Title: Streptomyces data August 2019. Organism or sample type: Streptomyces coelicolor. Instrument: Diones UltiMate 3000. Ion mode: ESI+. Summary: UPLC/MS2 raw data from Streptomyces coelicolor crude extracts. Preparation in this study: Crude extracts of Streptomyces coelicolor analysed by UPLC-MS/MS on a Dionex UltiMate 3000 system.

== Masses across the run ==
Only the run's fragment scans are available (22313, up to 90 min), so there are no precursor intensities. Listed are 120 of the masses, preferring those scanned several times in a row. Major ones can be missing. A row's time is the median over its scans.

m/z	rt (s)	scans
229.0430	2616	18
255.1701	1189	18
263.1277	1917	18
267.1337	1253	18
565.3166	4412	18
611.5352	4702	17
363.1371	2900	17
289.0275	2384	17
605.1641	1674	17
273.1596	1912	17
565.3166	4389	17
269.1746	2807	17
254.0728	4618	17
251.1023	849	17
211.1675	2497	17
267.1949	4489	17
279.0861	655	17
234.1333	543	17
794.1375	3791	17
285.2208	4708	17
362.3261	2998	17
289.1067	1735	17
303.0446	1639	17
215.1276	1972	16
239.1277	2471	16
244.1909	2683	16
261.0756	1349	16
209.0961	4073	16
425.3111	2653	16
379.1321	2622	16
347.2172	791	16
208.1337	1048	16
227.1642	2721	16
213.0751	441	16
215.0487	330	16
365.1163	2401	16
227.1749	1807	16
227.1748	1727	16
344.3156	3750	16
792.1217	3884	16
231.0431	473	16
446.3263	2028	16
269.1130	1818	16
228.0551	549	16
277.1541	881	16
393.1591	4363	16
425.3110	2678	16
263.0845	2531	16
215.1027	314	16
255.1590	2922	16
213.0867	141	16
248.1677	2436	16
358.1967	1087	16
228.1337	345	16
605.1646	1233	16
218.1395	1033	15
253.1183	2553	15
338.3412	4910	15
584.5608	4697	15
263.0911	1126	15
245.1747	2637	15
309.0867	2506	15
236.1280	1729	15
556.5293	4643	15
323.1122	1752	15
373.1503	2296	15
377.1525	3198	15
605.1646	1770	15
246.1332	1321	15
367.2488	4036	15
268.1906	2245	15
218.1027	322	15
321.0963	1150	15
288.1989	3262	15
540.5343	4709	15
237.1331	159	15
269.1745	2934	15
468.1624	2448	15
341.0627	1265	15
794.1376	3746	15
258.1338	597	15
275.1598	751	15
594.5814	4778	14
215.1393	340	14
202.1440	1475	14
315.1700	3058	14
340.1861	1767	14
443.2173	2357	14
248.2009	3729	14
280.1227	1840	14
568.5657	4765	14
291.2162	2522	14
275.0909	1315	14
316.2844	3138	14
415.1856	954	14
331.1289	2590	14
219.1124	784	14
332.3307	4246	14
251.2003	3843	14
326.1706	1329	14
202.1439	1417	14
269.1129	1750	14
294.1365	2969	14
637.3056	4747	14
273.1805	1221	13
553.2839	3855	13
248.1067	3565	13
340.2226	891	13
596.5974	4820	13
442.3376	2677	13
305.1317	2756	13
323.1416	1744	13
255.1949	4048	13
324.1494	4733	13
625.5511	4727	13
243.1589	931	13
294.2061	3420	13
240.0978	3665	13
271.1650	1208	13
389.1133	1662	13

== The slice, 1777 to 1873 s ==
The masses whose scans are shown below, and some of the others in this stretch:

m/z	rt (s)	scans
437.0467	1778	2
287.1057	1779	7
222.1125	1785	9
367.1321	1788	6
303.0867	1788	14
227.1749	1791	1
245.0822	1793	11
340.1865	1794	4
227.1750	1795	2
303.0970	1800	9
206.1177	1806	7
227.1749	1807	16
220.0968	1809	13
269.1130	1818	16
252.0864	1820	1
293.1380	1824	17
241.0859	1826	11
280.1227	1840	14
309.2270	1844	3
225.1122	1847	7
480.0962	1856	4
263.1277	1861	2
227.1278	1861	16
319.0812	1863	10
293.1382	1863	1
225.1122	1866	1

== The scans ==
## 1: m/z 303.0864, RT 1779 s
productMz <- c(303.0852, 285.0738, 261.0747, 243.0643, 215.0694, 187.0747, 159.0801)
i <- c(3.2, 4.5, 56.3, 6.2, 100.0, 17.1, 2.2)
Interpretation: Composition C16H15O6+; not identified further. Estimated probability 1.00.
Annotated peaks: m/z 303.0852 precursor; m/z 285.0738 C16H13O5+ loss of H2O; m/z 261.0747 C14H13O5+ loss of C2H2O; m/z 243.0643 C14H11O4+ loss of C2H4O2; m/z 215.0694 C13H11O3+ loss of C3H4O3; m/z 187.0747 C12H11O2+ loss of C4H4O4

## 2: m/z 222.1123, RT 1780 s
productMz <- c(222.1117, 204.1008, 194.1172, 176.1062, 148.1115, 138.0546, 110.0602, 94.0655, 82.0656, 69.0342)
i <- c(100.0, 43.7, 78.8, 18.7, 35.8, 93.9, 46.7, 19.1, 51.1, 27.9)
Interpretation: Ion C12H16NO3+, likely [M+H]+ of C12H15NO3; structure open. Estimated probability 0.79.
Annotated peaks: m/z 222.1117 precursor; m/z 204.1008 C12H14NO2+ loss of H2O; m/z 194.1172 C11H16NO2+ loss of CO; m/z 176.1062 C11H14NO+ loss of CH2O2; m/z 148.1115 C10H14N+ loss of C2H2O3; m/z 138.0546 C7H8NO2+ loss of C5H8O; m/z 110.0602 C6H8NO+ loss of C6H8O2; m/z 94.0655 C6H8N+ loss of C6H8O3; m/z 82.0656 C5H8N+ loss of C7H8O3; m/z 69.0342 C4H5O+ loss of C8H11NO2

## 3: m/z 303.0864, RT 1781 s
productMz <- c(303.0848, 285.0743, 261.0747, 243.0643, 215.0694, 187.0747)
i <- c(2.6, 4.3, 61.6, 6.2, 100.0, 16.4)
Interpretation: Composition C16H15O6+; not identified further. Estimated probability 1.00.
Annotated peaks: m/z 303.0848 precursor; m/z 285.0743 C16H13O5+ loss of H2O; m/z 261.0747 C14H13O5+ loss of C2H2O; m/z 243.0643 C14H11O4+ loss of C2H4O2; m/z 215.0694 C13H11O3+ loss of C3H4O3; m/z 187.0747 C12H11O2+ loss of C4H4O4

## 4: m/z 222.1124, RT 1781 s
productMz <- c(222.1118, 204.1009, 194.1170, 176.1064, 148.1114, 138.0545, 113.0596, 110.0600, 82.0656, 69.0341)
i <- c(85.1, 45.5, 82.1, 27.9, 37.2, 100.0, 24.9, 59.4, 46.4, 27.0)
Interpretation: Ion C12H16NO3+, likely [M+H]+ of C12H15NO3; structure open. Estimated probability 0.78.
Annotated peaks: m/z 222.1118 precursor; m/z 204.1009 C12H14NO2+ loss of H2O; m/z 194.1170 C11H16NO2+ loss of CO; m/z 176.1064 C11H14NO+ loss of CH2O2; m/z 148.1114 C10H14N+ loss of C2H2O3; m/z 138.0545 C7H8NO2+ loss of C5H8O; m/z 113.0596 C6H9O2+ loss of C6H7NO; m/z 110.0600 C6H8NO+ loss of C6H8O2; m/z 82.0656 C5H8N+ loss of C7H8O3; m/z 69.0341 C4H5O+ loss of C8H11NO2
Chance of each structure for C12H15NO3 [M+H]+: CCC(C)C1C(=O)OCc2ccc(C=O)n21, p=42%; Cc1ccc(C=O)n1C1C(=O)OC(C)C1C (in silico), p=3%; something else, p=55%

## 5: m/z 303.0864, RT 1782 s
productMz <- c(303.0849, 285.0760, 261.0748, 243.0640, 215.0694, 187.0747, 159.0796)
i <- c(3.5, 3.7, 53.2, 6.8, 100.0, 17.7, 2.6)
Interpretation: Composition C16H15O6+; not identified further. Estimated probability 1.00.
Annotated peaks: m/z 303.0849 precursor; m/z 261.0748 C14H13O5+ loss of C2H2O; m/z 243.0640 C14H11O4+ loss of C2H4O2; m/z 215.0694 C13H11O3+ loss of C3H4O3; m/z 187.0747 C12H11O2+ loss of C4H4O4

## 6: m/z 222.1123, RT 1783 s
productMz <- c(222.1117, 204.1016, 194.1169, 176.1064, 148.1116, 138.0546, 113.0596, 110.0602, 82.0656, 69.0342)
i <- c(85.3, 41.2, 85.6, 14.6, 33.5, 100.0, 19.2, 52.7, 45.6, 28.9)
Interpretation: Ion C12H16NO3+, likely [M+H]+ of C12H15NO3; structure open. Estimated probability 0.79.
Annotated peaks: m/z 222.1117 precursor; m/z 204.1016 C12H14NO2+ loss of H2O; m/z 194.1169 C11H16NO2+ loss of CO; m/z 176.1064 C11H14NO+ loss of CH2O2; m/z 148.1116 C10H14N+ loss of C2H2O3; m/z 138.0546 C7H8NO2+ loss of C5H8O; m/z 113.0596 C6H9O2+ loss of C6H7NO; m/z 110.0602 C6H8NO+ loss of C6H8O2; m/z 82.0656 C5H8N+ loss of C7H8O3; m/z 69.0342 C4H5O+ loss of C8H11NO2
Chance of each structure for C12H15NO3 [M+H]+: CCC(C)C1C(=O)OCc2ccc(C=O)n21, p=42%; Cc1ccc(C=O)n1C1C(=O)OC(C)C1C (in silico), p=3%; something else, p=55%

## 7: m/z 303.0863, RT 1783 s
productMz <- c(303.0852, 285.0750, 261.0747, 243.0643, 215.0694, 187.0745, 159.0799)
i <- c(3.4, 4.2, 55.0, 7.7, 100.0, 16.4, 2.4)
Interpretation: Composition C16H15O6+; not identified further. Estimated probability 1.00.
Annotated peaks: m/z 303.0852 precursor; m/z 285.0750 C16H13O5+ loss of H2O; m/z 261.0747 C14H13O5+ loss of C2H2O; m/z 243.0643 C14H11O4+ loss of C2H4O2; m/z 215.0694 C13H11O3+ loss of C3H4O3; m/z 187.0745 C12H11O2+ loss of C4H4O4

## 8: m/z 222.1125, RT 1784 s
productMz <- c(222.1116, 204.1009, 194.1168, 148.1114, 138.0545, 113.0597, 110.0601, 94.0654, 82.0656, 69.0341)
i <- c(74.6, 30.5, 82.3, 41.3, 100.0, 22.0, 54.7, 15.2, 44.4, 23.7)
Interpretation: Ion C12H16NO3+, likely [M+H]+ of C12H15NO3; structure open. Estimated probability 0.79.
Annotated peaks: m/z 222.1116 precursor; m/z 204.1009 C12H14NO2+ loss of H2O; m/z 194.1168 C11H16NO2+ loss of CO; m/z 148.1114 C10H14N+ loss of C2H2O3; m/z 138.0545 C7H8NO2+ loss of C5H8O; m/z 113.0597 C6H9O2+ loss of C6H7NO; m/z 110.0601 C6H8NO+ loss of C6H8O2; m/z 94.0654 C6H8N+ loss of C6H8O3; m/z 82.0656 C5H8N+ loss of C7H8O3; m/z 69.0341 C4H5O+ loss of C8H11NO2
Chance of each structure for C12H15NO3 [M+H]+: CCC(C)C1C(=O)OCc2ccc(C=O)n21, p=42%; Cc1ccc(C=O)n1C1C(=O)OC(C)C1C (in silico), p=3%; something else, p=55%

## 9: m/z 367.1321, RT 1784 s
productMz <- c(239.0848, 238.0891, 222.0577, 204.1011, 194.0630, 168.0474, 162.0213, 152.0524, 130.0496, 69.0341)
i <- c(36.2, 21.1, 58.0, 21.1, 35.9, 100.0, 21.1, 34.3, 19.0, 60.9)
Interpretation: Ion C17H23N2O5S+, likely [M+H]+ of C17H22N2O5S; structure open. Estimated probability 0.90. Likely class: Carboxylic acids and derivatives.
Annotated peaks: m/z 239.0848 C11H15N2O2S+ loss of C6H8O3; m/z 238.0891 C12H16NO2S+ loss of C5H7NO3; m/z 222.0577 C11H12NO2S+ loss of C6H11NO3; m/z 204.1011 C12H14NO2+ loss of C5H9NO3S; m/z 194.0630 C10H12NOS+ loss of C7H11NO4; m/z 168.0474 C8H10NOS+ loss of C9H13NO4; m/z 162.0213 C5H8NO3S+; m/z 152.0524 C8H10NS+; m/z 130.0496 C5H8NO3+; m/z 69.0341 C4H5O+

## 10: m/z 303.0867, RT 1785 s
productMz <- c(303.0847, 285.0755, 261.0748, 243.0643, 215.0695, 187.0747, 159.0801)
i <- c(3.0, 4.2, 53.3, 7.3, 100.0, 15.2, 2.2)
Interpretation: Ion C16H15O6+, likely [M+H]+ of C16H14O6; structure open. Estimated probability 0.97.
Annotated peaks: m/z 303.0847 precursor; m/z 285.0755 C16H13O5+ loss of H2O; m/z 261.0748 C14H13O5+ loss of C2H2O; m/z 243.0643 C14H11O4+ loss of C2H4O2; m/z 215.0695 C13H11O3+ loss of C3H4O3; m/z 187.0747 C12H11O2+ loss of C4H4O4

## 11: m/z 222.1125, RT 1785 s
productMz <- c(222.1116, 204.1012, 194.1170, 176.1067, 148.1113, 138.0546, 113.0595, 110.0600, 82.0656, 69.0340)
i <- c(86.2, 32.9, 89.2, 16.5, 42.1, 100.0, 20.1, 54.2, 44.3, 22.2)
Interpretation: Ion C12H16NO3+, likely [M+H]+ of C12H15NO3; structure open. Estimated probability 0.79.
Annotated peaks: m/z 222.1116 precursor; m/z 204.1012 C12H14NO2+ loss of H2O; m/z 194.1170 C11H16NO2+ loss of CO; m/z 176.1067 C11H14NO+ loss of CH2O2; m/z 148.1113 C10H14N+ loss of C2H2O3; m/z 138.0546 C7H8NO2+ loss of C5H8O; m/z 113.0595 C6H9O2+ loss of C6H7NO; m/z 110.0600 C6H8NO+ loss of C6H8O2; m/z 82.0656 C5H8N+ loss of C7H8O3; m/z 69.0340 C4H5O+ loss of C8H11NO2

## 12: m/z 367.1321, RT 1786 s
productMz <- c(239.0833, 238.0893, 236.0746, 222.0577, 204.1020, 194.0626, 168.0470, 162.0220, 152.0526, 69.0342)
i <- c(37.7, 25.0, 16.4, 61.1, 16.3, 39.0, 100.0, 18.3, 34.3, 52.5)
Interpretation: Ion C17H23N2O5S+, likely [M+H]+ of C17H22N2O5S; structure open. Estimated probability 0.91. Likely class: Carboxylic acids and derivatives.
Annotated peaks: m/z 239.0833 C11H15N2O2S+ loss of C6H8O3; m/z 238.0893 C12H16NO2S+ loss of C5H7NO3; m/z 236.0746 C12H14NO2S+ loss of C5H9NO3; m/z 222.0577 C11H12NO2S+ loss of C6H11NO3; m/z 204.1020 C12H14NO2+ loss of C5H9NO3S; m/z 194.0626 C10H12NOS+ loss of C7H11NO4; m/z 168.0470 C8H10NOS+ loss of C9H13NO4; m/z 162.0220 C5H8NO3S+; m/z 152.0526 C8H10NS+; m/z 69.0342 C4H5O+

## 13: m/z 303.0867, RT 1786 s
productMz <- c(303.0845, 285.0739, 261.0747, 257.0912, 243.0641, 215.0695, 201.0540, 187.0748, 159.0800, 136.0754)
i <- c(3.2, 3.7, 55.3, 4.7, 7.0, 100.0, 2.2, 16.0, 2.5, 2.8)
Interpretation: Ion C16H15O6+, likely [M+H]+ of C16H14O6; structure open. Estimated probability 0.97.
Annotated peaks: m/z 303.0845 precursor; m/z 261.0747 C14H13O5+ loss of C2H2O; m/z 243.0641 C14H11O4+ loss of C2H4O2; m/z 215.0695 C13H11O3+ loss of C3H4O3; m/z 187.0748 C12H11O2+ loss of C4H4O4

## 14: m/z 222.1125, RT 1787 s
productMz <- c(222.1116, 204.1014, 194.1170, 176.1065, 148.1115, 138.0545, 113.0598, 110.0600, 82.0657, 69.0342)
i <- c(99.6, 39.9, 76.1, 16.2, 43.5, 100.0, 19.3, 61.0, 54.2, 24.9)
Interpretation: Ion C12H16NO3+, likely [M+H]+ of C12H15NO3; structure open. Estimated probability 0.79.
Annotated peaks: m/z 222.1116 precursor; m/z 204.1014 C12H14NO2+ loss of H2O; m/z 194.1170 C11H16NO2+ loss of CO; m/z 176.1065 C11H14NO+ loss of CH2O2; m/z 148.1115 C10H14N+ loss of C2H2O3; m/z 138.0545 C7H8NO2+ loss of C5H8O; m/z 113.0598 C6H9O2+ loss of C6H7NO; m/z 110.0600 C6H8NO+ loss of C6H8O2; m/z 82.0657 C5H8N+ loss of C7H8O3; m/z 69.0342 C4H5O+ loss of C8H11NO2
Chance of each structure for C12H15NO3 [M+H]+: CCC(C)C1C(=O)OCc2ccc(C=O)n21, p=42%; Cc1ccc(C=O)n1C1C(=O)OC(C)C1C (in silico), p=3%; something else, p=55%

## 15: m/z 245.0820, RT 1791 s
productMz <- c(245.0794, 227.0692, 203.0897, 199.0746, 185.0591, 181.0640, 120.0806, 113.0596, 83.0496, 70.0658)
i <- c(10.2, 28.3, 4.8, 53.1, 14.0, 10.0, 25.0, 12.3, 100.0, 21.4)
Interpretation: Formula only (level 4): C14H12O4, [M+H]+.
Annotated peaks: m/z 245.0794 precursor; m/z 227.0692 C14H11O3+ loss of H2O; m/z 199.0746 C13H11O2+ loss of CH2O2; m/z 185.0591 C12H9O2+ loss of C2H4O2; m/z 181.0640 C13H9O+ loss of CH2O2 + H2O; m/z 113.0596 C6H9O2+ loss of C8H4O2; m/z 83.0496 C5H7O+ loss of C9H6O3

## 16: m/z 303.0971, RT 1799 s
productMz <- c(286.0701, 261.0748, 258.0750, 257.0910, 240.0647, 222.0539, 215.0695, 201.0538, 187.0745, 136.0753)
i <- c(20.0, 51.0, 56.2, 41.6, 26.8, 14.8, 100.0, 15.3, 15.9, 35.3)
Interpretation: Ion C15H15N2O5+, likely [M+H]+ of C15H14N2O5; structure open. Estimated probability 0.93. Likely class: Carboxylic acids and derivatives.
Annotated peaks: m/z 286.0701 C15H12NO5+ loss of NH3; m/z 261.0748 C14H13O5+ loss of CH2N2; m/z 258.0750 C14H12NO4+ loss of CH3NO; m/z 257.0910 C14H13N2O3+ loss of CH2O2; m/z 240.0647 C14H10NO3+ loss of CH5NO2; m/z 222.0539 C14H8NO2+; m/z 215.0695 C13H11O3+ loss of C2H4N2O2; m/z 201.0538 C12H9O3+ loss of C3H6N2O2; m/z 187.0745 C12H11O2+ loss of C3H4N2O3; m/z 136.0753 C8H10NO+ loss of C7H5NO4
Chance of each structure for C15H14N2O5 [M+H]+: O=C(NC(Cc1ccc(O)cc1)C(=O)O)c1ccc[nH]c1=O (in silico), p=9%; O=C(NC(Cc1ccc(O)cc1)C(=O)O)c1ncccc1O, p=4%; something else, p=87%

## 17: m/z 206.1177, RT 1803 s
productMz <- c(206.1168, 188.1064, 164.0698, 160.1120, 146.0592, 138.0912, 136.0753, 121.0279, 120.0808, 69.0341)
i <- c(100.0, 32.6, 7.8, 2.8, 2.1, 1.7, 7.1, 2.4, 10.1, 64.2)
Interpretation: Composition C12H16NO2+; not identified further. Estimated probability 1.00.
Annotated peaks: m/z 206.1168 precursor; m/z 188.1064 C12H14NO+ loss of H2O; m/z 164.0698 C9H10NO2+ loss of C3H6; m/z 160.1120 C11H14N+ loss of CH2O2; m/z 136.0753 C8H10NO+ loss of C4H6O; m/z 120.0808 C8H10N+ loss of C4H6O2; m/z 69.0341 C4H5O+ loss of C8H11NO

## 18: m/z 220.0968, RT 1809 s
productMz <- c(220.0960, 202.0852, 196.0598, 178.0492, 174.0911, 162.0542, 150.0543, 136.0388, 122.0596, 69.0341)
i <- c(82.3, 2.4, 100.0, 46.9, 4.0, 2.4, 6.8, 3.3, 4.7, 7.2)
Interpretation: Best ion formula, uncertain: C12H14NO3+.

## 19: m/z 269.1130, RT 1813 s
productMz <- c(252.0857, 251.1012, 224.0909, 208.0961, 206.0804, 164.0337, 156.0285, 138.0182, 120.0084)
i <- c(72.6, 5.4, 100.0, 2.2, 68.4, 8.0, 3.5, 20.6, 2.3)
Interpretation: Ion C12H17N2O5+, likely [M+H]+ of C12H16N2O5; structure open. Estimated probability 0.95.
Annotated peaks: m/z 252.0857 C12H14NO5+ loss of NH3; m/z 251.1012 C12H15N2O4+ loss of H2O; m/z 224.0909 C11H14NO4+ loss of CH3NO; m/z 206.0804 C11H12NO3+ loss of CH5NO2; m/z 164.0337 C8H6NO3+ loss of C4H11NO2; m/z 138.0182 C6H4NO3+ loss of C6H13NO2

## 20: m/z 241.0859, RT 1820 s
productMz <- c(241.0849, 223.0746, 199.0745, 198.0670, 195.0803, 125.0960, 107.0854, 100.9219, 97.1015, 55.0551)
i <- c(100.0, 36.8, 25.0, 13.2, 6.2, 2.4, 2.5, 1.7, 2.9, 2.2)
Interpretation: Ion C15H13O3+, likely [M+H]+ of C15H12O3; structure open. Estimated probability 0.87.
Annotated peaks: m/z 241.0849 precursor; m/z 223.0746 C15H11O2+ loss of H2O; m/z 199.0745 C13H11O2+ loss of C2H2O; m/z 198.0670 C13H10O2+•; m/z 195.0803 C14H11O+ loss of CH2O2; m/z 55.0551 C4H7+ loss of C11H6O3

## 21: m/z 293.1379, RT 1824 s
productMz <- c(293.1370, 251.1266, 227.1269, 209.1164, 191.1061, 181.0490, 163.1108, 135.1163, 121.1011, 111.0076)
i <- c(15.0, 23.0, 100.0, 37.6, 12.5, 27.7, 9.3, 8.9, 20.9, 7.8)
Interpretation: Ion C16H21O5+, likely [M+H]+ of C16H20O5; structure open. Estimated probability 0.87.
Annotated peaks: m/z 293.1370 precursor; m/z 251.1266 C14H19O4+ loss of C2H2O; m/z 227.1269 C12H19O4+ loss of C4H2O; m/z 209.1164 C12H17O3+ loss of C4H4O2; m/z 191.1061 C12H15O2+ loss of C4H6O3; m/z 181.0490 C9H9O4+ loss of C7H12O; m/z 163.1108 C11H15O+ loss of C5H6O4; m/z 135.1163 C10H15+ loss of C6H6O5; m/z 121.1011 C9H13+ loss of C7H8O5; m/z 111.0076 C5H3O3+ loss of C11H18O2

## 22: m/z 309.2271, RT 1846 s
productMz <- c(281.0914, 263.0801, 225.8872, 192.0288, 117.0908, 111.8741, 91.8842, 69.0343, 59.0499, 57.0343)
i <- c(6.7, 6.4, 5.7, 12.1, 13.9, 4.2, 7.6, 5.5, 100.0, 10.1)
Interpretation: Best ion formula, uncertain: C15H33O6+. This spectrum alone may not be enough to confirm it. Estimated probability 0.61.
Annotated peaks: m/z 117.0908 C6H13O2+ loss of C9H20O4; m/z 69.0343 C4H5O+; m/z 59.0499 C3H7O+; m/z 57.0343 C3H5O+

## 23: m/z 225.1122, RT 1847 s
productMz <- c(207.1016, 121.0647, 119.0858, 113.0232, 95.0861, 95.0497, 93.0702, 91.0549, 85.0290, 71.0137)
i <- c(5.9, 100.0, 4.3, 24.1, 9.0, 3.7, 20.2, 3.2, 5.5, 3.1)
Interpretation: A weak lead: FA 12:4;O2, C12H16O4, [M+H]+. Estimated probability 0.65.
Annotated peaks: m/z 207.1016 C12H15O3+ loss of H2O; m/z 121.0647 C8H9O+ loss of C4H8O3; m/z 119.0858 C9H11+ loss of C3H6O4; m/z 113.0232 C5H5O3+ loss of C7H12O; m/z 95.0861 C7H11+ loss of C5H6O4; m/z 93.0702 C7H9+ loss of C5H8O4; m/z 85.0290 C4H5O2+ loss of C8H12O2

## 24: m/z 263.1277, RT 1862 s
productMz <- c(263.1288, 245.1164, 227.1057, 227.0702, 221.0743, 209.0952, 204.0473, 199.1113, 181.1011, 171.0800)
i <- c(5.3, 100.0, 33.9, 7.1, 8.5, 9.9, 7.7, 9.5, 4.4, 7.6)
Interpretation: Composition C15H19O4+; not identified further. Estimated probability 1.00.
Annotated peaks: m/z 263.1288 precursor; m/z 245.1164 C15H17O3+ loss of H2O; m/z 227.1057 C15H15O2+ loss of 2 H2O; m/z 209.0952 C15H13O+ loss of 3 H2O; m/z 199.1113 C14H15O+ loss of CH2O2 + H2O; m/z 181.1011 C14H13+; m/z 171.0800 C12H11O+ loss of C3H8O3

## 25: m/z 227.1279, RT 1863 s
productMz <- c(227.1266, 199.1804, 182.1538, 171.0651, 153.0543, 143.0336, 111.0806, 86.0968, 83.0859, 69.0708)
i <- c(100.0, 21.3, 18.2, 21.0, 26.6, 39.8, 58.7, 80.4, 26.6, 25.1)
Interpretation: Neutral losses: C4H8 to 171.0651. Low-mass fragments fit 111.0806 C7H11O+, 86.0968 C5H12N+, 83.0859 C6H11+. Formula: undetermined. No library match.

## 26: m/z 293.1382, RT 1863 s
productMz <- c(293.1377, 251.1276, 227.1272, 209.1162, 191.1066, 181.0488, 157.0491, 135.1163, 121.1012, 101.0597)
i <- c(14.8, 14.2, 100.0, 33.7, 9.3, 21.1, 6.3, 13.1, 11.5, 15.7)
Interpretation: Ion C16H21O5+, likely [M+H]+ of C16H20O5; structure open. Estimated probability 0.85.
Annotated peaks: m/z 293.1377 precursor; m/z 251.1276 C14H19O4+ loss of C2H2O; m/z 227.1272 C12H19O4+ loss of C4H2O; m/z 209.1162 C12H17O3+ loss of C4H4O2; m/z 191.1066 C12H15O2+ loss of C4H6O3; m/z 181.0488 C9H9O4+ loss of C7H12O; m/z 157.0491 C7H9O4+ loss of C9H12O; m/z 135.1163 C10H15+ loss of C6H6O5; m/z 121.1012 C9H13+ loss of C7H8O5; m/z 101.0597 C5H9O2+ loss of C11H12O3

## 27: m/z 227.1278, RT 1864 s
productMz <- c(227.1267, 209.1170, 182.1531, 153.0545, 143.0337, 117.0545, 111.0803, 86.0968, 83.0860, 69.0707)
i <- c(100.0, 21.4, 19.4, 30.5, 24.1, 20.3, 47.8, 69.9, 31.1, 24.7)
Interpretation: Neutral losses: H2O to 209.1170. Low-mass fragments fit 153.0545 C8H9O3+, 117.0545 C5H9O3+, 86.0968 C5H12N+, 83.0860 C6H11+, 69.0707 C5H9+. Formula: undetermined. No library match.

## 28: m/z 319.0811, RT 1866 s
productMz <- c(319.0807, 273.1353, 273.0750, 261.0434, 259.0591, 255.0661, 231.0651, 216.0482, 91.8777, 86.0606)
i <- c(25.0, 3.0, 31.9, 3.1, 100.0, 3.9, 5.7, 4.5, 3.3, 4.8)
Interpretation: Ion C16H15O7+, likely [M+H]+ of C16H14O7; structure open. Estimated probability 0.97.
Annotated peaks: m/z 319.0807 precursor; m/z 273.0750 C15H13O5+ loss of CH2O2; m/z 259.0591 C14H11O5+ loss of C2H4O2; m/z 231.0651 C13H11O4+ loss of C3H4O3
Chance of each structure for C16H14O7 [M+H]+: COC(=O)C1c2c(oc3cc(CO)cc(O)c3c2=O)C=CC1O, p=38%; conioxepinol A, COC(=O)C1c2c(oc3cc(C)cc(O)c3c2=O)OC=CC1O, p=11%; something else, p=51%

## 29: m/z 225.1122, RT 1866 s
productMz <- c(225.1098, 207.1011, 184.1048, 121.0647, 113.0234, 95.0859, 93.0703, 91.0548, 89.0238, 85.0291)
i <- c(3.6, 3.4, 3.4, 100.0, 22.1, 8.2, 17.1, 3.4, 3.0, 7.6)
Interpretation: A weak lead: FA 12:4;O2, C12H16O4, [M+H]+. Estimated probability 0.66.
Annotated peaks: m/z 225.1098 precursor; m/z 121.0647 C8H9O+ loss of C4H8O3; m/z 113.0234 C5H5O3+ loss of C7H12O; m/z 95.0859 C7H11+ loss of C5H6O4; m/z 93.0703 C7H9+ loss of C5H8O4; m/z 85.0291 C4H5O2+ loss of C8H12O2

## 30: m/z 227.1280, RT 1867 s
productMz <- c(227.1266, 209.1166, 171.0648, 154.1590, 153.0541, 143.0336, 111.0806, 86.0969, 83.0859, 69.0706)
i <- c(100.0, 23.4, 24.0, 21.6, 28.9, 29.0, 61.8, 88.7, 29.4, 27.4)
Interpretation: Neutral losses: H2O to 209.1166, C4H8 to 171.0648. Low-mass fragments fit 111.0806 C7H11O+, 86.0969 C5H12N+, 83.0859 C6H11+, 69.0706 C5H9+. Formula: undetermined. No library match.

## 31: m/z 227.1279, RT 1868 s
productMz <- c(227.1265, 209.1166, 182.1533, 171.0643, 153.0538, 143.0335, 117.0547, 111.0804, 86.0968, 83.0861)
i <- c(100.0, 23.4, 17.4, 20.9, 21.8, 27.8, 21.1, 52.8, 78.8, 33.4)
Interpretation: Neutral losses: H2O to 209.1166, C4H8 to 171.0643. Low-mass fragments fit 117.0547 C5H9O3+, 86.0968 C5H12N+, 83.0861 C6H11+. Formula: undetermined. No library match.

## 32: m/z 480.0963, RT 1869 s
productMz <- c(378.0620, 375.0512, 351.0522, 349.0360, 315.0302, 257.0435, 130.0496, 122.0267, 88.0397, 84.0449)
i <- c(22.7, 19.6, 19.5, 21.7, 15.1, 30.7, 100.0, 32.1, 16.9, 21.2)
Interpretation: Ion C21H22NO10S+, likely [M+H]+ of C21H21NO10S; structure open. Estimated probability 0.98.
Annotated peaks: m/z 351.0522 C16H15O7S+ loss of C5H7NO3; m/z 349.0360 C16H13O7S+ loss of C5H9NO3; m/z 315.0302 C16H11O5S+ loss of C5H11NO5; m/z 257.0435 C14H9O5+; m/z 130.0496 C5H8NO3+; m/z 122.0267 C3H8NO2S+; m/z 88.0397 C3H6NO2+; m/z 84.0449 C4H6NO+

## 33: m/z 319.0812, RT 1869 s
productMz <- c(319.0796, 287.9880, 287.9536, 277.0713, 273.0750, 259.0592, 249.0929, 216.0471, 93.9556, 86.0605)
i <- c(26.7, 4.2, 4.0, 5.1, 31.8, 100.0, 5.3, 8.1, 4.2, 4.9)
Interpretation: Ion C16H15O7+, likely [M+H]+ of C16H14O7; structure open. Estimated probability 0.94.
Annotated peaks: m/z 319.0796 precursor; m/z 277.0713 C14H13O6+ loss of C2H2O; m/z 273.0750 C15H13O5+ loss of CH2O2; m/z 259.0592 C14H11O5+ loss of C2H4O2
Chance of each structure for C16H14O7 [M+H]+: COC(=O)C1c2c(oc3cc(CO)cc(O)c3c2=O)C=CC1O, p=38%; conioxepinol A, COC(=O)C1c2c(oc3cc(C)cc(O)c3c2=O)OC=CC1O, p=11%; something else, p=51%

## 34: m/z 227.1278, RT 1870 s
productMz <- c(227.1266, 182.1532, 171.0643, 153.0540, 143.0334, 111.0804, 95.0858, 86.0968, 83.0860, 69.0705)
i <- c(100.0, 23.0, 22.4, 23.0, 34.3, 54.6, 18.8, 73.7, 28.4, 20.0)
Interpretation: Neutral losses: C4H8 to 171.0643, C5H8O4 to 95.0858. Low-mass fragments fit 95.0858 C7H11+, 86.0968 C5H12N+, 83.0860 C6H11+, 69.0705 C5H9+. Formula: undetermined. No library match.

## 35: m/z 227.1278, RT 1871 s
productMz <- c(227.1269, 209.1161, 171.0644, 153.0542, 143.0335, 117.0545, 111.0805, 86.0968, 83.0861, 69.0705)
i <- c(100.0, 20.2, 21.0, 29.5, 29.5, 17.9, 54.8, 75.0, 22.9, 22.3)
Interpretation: Neutral losses: H2O to 209.1161, C4H8 to 171.0644. Low-mass fragments fit 117.0545 C5H9O3+, 111.0805 C7H11O+, 86.0968 C5H12N+, 83.0861 C6H11+, 69.0705 C5H9+. Formula: undetermined. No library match.

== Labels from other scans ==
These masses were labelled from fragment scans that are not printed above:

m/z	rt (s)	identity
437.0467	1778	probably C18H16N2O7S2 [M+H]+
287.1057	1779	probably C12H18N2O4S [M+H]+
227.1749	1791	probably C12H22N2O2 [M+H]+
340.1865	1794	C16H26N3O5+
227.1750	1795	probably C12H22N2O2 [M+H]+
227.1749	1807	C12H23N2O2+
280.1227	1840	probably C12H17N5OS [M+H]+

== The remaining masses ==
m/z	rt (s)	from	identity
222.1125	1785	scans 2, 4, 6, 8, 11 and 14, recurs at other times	probably C12H15NO3 [M+H]+ (perhaps background, or a peak's tail)
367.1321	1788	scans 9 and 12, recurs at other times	probably C17H22N2O5S [M+H]+ (perhaps background, or a peak's tail)
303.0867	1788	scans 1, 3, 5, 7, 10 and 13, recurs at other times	probably C16H14O6 [M+H]+ (perhaps background, or a peak's tail)
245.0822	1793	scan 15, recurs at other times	probably C14H12O4 [M+H]+ (perhaps background, or a peak's tail)
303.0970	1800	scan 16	probably C15H14N2O5 [M+H]+
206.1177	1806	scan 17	C12H16NO2+
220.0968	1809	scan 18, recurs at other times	tentatively C12H14NO3+ (perhaps background, or a peak's tail)
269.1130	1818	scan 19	probably C12H16N2O5 [M+H]+
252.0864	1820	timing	probably [M+H-NH3]+ of the molecule that gives 269.1130 (C12H16N2O5)
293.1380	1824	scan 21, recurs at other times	probably C16H20O5 [M+H]+ (perhaps background, or a peak's tail)
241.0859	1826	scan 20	probably C15H12O3 [M+H]+
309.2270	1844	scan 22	tentatively C15H33O6+
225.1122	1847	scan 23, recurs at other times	tentatively FA 12:4;O2, C12H16O4 [M+H]+ (perhaps background, or a peak's tail)
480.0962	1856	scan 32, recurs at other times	probably C21H21NO10S [M+H]+ (perhaps background, or a peak's tail)
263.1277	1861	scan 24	C15H19O4+
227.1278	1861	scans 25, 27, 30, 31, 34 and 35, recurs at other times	not assigned (perhaps background, or a peak's tail)
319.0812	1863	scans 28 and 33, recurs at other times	probably C16H14O7 [M+H]+ (perhaps background, or a peak's tail)
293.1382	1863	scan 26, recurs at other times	probably C16H20O5 [M+H]+ (perhaps background, or a peak's tail)
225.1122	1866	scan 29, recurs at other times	tentatively FA 12:4;O2, C12H16O4 [M+H]+ (perhaps background, or a peak's tail)

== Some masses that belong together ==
- At 1818 s, 2 masses probably come from one molecule, C12H16N2O5: 269.1130 [M+H]+ and 252.0864 [M+H-NH3]+.